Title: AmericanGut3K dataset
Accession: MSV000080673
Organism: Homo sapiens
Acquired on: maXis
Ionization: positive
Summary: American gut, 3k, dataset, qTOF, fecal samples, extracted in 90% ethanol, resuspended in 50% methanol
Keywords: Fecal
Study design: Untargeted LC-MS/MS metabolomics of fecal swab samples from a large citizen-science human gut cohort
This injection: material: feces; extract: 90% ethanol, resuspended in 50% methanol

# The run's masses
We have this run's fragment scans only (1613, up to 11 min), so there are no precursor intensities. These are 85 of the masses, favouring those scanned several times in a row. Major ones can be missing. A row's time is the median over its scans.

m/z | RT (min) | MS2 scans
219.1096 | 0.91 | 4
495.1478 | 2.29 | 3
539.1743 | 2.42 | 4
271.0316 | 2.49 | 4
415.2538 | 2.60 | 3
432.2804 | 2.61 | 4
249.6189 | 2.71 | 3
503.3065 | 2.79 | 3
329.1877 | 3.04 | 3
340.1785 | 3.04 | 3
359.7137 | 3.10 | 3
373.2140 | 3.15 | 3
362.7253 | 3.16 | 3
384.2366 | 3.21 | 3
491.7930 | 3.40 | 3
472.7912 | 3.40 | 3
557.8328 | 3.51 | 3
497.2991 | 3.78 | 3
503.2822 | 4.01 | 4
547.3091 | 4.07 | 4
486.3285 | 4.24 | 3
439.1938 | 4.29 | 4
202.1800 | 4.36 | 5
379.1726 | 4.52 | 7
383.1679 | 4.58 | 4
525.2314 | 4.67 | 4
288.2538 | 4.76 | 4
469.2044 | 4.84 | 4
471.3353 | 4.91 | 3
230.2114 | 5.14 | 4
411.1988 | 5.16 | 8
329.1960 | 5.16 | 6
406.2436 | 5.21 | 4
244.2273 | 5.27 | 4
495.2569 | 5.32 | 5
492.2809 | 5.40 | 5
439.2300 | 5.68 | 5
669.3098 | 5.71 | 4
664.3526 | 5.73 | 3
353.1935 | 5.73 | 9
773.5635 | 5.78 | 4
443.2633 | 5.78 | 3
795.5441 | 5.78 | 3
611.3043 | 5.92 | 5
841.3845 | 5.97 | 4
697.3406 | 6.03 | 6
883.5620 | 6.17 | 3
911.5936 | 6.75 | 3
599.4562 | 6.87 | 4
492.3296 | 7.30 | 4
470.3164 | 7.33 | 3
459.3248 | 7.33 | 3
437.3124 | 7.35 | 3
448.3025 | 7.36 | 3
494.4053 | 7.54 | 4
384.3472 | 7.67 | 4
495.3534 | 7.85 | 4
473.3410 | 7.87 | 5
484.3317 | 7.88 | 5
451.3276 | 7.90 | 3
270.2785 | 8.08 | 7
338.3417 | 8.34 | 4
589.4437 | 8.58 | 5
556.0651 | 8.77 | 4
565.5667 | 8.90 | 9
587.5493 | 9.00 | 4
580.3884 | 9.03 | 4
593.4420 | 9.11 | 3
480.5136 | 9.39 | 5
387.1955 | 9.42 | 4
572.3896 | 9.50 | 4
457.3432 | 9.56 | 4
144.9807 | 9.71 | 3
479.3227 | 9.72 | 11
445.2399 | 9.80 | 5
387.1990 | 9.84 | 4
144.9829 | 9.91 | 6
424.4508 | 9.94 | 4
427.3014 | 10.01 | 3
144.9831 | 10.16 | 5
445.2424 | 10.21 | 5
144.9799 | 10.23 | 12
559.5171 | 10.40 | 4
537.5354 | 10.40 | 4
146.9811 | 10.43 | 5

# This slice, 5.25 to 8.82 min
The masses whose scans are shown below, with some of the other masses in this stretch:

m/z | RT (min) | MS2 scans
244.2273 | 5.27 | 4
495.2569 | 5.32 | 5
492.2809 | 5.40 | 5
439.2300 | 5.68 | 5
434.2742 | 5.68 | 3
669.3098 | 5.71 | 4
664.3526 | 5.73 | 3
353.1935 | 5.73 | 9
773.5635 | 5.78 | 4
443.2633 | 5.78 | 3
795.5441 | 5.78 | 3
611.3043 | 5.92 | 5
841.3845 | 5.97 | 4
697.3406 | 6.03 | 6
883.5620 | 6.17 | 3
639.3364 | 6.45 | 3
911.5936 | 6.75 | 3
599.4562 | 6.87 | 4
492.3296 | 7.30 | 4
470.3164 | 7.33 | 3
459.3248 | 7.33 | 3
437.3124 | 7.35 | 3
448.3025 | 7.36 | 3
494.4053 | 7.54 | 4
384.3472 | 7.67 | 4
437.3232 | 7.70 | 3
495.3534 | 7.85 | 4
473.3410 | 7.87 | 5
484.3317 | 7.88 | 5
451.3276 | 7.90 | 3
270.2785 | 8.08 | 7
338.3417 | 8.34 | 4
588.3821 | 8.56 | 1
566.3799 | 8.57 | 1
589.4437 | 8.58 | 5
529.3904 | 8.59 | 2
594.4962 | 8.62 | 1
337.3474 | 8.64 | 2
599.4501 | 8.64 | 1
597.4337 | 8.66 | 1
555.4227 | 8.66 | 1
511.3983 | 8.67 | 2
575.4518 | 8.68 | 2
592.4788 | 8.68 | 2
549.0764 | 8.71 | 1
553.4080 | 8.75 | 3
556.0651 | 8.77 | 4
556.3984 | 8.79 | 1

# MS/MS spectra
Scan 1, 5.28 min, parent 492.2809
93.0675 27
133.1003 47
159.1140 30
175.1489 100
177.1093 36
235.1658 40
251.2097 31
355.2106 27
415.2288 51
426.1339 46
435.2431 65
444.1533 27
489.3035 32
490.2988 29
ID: Ion formula C23H42NO10+; adduct and structure open. This scan alone may not settle the call. Much of the strong signal is not assigned to this ion.

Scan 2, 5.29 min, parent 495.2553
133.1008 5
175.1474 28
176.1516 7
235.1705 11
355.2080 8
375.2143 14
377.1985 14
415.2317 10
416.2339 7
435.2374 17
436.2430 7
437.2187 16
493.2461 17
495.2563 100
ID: Best ion formula, uncertain: C24H40NaO9+. This scan alone may not settle the call.

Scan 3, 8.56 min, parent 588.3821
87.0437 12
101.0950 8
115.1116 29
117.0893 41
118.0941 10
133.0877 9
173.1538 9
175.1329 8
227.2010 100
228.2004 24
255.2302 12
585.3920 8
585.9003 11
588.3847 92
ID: Small ions: 173.1538 C10H21O2+, 87.0437 C4H7O2+. No formula scored well. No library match.

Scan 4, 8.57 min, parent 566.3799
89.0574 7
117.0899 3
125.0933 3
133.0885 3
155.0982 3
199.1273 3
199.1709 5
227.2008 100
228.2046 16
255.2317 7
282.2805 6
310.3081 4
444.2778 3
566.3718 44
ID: Best ion formula, uncertain: C28H57NO8P+. This scan alone may not settle the call.
Peak formulas, by exact mass:
- 227.2008 C14H27O2+
- 255.2317 C16H31O2+
- 310.3081 C20H40NO+

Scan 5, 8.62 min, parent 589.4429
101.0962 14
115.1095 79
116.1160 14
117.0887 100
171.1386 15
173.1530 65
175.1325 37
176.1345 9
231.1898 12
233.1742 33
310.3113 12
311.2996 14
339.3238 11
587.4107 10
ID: Best ion formula, uncertain: C36H61O6+. This scan alone may not settle the call.

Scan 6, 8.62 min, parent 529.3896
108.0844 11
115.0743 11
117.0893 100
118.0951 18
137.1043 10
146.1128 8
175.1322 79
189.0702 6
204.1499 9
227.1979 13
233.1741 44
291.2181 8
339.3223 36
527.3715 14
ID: Best ion formula, uncertain: C33H53O5+. This scan alone may not settle the call. Much of the strong signal is not assigned to this ion.

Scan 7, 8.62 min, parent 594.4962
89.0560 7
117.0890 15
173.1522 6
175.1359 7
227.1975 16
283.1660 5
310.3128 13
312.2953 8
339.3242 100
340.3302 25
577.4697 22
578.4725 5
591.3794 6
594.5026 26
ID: Ion C32H68NO8+, likely [M+NH4]+ of C32H64O8; structure open. Much of the strong signal is not assigned to this ion.

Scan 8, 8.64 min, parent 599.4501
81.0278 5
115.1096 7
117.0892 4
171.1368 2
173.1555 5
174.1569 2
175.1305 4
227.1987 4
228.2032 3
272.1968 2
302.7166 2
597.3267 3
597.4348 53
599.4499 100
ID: Comes out with scan 7, and the two masses fit one molecule, C32H64O8, as [M+NH4]+ there and [M+Na]+ here. The ion is then C32H64NaO8+.

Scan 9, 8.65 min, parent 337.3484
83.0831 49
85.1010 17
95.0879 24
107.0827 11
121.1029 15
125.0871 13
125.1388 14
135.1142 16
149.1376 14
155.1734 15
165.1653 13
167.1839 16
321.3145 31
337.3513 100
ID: Small ions: 85.1010 C6H13+. No formula scored well. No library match.

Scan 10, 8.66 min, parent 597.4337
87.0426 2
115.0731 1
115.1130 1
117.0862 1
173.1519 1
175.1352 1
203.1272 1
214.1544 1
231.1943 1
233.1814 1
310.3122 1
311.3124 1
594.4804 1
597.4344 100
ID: Best ion formula, uncertain: C32H62NaO8+. Another ion of the same compound would help confirm this.

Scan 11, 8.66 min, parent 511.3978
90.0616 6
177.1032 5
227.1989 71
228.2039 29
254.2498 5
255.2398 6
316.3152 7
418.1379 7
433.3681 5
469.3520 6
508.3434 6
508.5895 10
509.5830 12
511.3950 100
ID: Best ion formula, uncertain: C28H56NaO6+. This scan alone may not settle the call.
Peak formulas, by exact mass:
- 227.1989 C14H27O2+
- 433.3681 C28H49O3+
- 469.3520 C25H50NaO6+ loss of C3H6
- 511.3950 precursor

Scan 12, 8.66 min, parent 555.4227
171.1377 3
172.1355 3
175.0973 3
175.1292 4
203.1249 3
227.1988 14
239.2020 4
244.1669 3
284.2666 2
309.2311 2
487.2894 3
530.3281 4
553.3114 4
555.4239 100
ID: Ion formula C30H60NaO7+; adduct and structure open. This scan alone may not settle the call.

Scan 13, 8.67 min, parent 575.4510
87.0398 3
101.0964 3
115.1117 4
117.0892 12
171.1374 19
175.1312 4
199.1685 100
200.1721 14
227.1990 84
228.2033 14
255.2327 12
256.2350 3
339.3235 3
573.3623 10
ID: Tentatively CCCCCCCCCCCC(=O)OCCOCCOCCOCCOCCOC(=O)CCCCCCCCC or a related isomer (C32H62O8, [M+H]+). Likely class: Glycerolipids.
Peak formulas, by exact mass:
- 171.1374 C10H19O2+
- 199.1685 C12H23O2+
- 227.1990 C14H27O2+
- 255.2327 C16H31O2+

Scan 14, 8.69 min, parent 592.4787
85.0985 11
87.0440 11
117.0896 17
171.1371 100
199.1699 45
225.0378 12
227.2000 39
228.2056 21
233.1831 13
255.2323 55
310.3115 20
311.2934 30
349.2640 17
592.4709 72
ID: Comes out with scan 13, and the two masses fit one molecule, C32H62O8, as [M+H]+ there and [M+NH4]+ here. From this scan alone: Small ions: 87.0440 C4H7O2+. No formula scored well. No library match.

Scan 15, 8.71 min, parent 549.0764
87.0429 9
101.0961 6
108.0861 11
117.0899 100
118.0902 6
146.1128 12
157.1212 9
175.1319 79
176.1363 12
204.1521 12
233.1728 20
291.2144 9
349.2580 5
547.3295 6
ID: Small ions: 101.0961 C6H13O+, 87.0429 C4H7O2+. No formula scored well. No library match.

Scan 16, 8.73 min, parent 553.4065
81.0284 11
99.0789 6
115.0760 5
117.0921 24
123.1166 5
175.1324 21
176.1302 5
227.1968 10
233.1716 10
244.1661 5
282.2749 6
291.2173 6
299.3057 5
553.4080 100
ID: Best ion formula, uncertain: C30H58NaO7+. Another ion of the same compound would help confirm this.

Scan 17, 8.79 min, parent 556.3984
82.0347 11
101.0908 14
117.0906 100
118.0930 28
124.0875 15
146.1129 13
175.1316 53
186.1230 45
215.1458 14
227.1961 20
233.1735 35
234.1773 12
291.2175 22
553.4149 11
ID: Best ion formula, uncertain: C34H54NO5+. This scan alone may not settle the call.
Peak formulas, by exact mass:
- 117.0906 C6H13O2+
- 175.1316 C9H19O3+
- 233.1735 C12H25O4+
- 291.2175 C15H31O5+

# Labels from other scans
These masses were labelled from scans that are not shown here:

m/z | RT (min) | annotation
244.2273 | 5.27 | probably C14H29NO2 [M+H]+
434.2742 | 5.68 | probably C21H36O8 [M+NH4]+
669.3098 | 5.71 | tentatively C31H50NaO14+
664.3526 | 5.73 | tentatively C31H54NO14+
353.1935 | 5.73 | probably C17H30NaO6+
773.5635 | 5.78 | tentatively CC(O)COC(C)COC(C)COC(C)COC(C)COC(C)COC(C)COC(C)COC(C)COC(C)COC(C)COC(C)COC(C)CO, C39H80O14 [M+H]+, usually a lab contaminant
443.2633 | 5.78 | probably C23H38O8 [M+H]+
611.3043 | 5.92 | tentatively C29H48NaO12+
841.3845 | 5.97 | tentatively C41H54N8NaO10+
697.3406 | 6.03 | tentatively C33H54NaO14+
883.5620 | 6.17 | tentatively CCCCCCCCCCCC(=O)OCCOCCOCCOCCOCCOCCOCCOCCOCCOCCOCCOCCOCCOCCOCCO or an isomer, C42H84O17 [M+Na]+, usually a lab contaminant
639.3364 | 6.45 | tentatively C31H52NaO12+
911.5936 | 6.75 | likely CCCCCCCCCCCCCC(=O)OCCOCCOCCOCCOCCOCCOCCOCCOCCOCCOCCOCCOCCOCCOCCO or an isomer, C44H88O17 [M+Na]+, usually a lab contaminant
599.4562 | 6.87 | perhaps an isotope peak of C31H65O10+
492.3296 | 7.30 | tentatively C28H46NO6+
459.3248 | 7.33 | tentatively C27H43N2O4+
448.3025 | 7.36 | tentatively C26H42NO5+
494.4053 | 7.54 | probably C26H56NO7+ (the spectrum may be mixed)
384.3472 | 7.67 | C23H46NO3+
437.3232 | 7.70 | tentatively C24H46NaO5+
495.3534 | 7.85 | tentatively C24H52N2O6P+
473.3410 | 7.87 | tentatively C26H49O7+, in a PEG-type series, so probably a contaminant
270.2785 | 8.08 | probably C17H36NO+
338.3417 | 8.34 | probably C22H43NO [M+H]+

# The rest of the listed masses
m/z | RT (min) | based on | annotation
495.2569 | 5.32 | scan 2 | tentatively C24H40NaO9+
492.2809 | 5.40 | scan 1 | probably C23H42NO10+ (the spectrum may be mixed)
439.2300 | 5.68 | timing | probably [M+Na]+ of the molecule that gives 434.2742 (C21H36O8)
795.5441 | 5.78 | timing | probably [M+Na]+ of the molecule that gives 773.5635 (C39H80O14), usually a lab contaminant
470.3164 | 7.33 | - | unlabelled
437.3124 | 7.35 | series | likely an ethoxylated polymer, in a series with steps of C2H4O
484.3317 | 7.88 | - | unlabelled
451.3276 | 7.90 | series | likely an ethoxylated polymer, in a series with steps of C2H4O
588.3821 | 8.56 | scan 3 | unlabelled
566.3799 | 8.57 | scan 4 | tentatively C28H57NO8P+
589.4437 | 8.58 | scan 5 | tentatively C36H61O6+
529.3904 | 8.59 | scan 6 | tentatively C33H53O5+ (the spectrum may be mixed)
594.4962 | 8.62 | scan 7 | probably C32H64O8 [M+NH4]+ (the spectrum may be mixed)
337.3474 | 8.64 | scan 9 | unlabelled
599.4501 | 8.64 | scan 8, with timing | probably [M+Na]+ of the molecule that gives 594.4962 (C32H64O8)
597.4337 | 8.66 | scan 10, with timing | probably [M+Na]+ of the molecule that gives 575.4518 (C32H62O8), usually a lab contaminant
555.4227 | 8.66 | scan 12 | probably C30H60NaO7+
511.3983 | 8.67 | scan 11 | tentatively C28H56NaO6+
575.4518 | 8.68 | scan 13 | tentatively CCCCCCCCCCCC(=O)OCCOCCOCCOCCOCCOC(=O)CCCCCCCCC or an isomer, C32H62O8 [M+H]+, usually a lab contaminant
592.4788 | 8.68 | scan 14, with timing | probably [M+NH4]+ of the molecule that gives 575.4518 (C32H62O8), usually a lab contaminant
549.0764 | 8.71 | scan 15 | unlabelled
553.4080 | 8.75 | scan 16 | tentatively C30H58NaO7+
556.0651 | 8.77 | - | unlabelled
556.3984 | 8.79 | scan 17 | tentatively C34H54NO5+

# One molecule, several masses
- At 5.68 min, 2 masses probably come from one molecule, C21H36O8: 434.2742 [M+NH4]+ and 439.2300 [M+Na]+.
- At 5.78 min, 2 masses probably come from one molecule, tentatively CC(O)COC(C)COC(C)COC(C)COC(C)COC(C)COC(C)COC(C)COC(C)COC(C)COC(C)COC(C)COC(C)CO (C39H80O14), usually a lab contaminant: 773.5635 [M+H]+ and 795.5441 [M+Na]+.
- At 8.62 min, 2 masses probably come from one molecule, C32H64O8: 594.4962 [M+NH4]+ and 599.4501 [M+Na]+.
- At 8.68 min, 3 masses probably come from one molecule, tentatively CCCCCCCCCCCC(=O)OCCOCCOCCOCCOCCOC(=O)CCCCCCCCC or an isomer (C32H62O8), usually a lab contaminant: 575.4518 [M+H]+, 597.4337 [M+Na]+ and 592.4788 [M+NH4]+.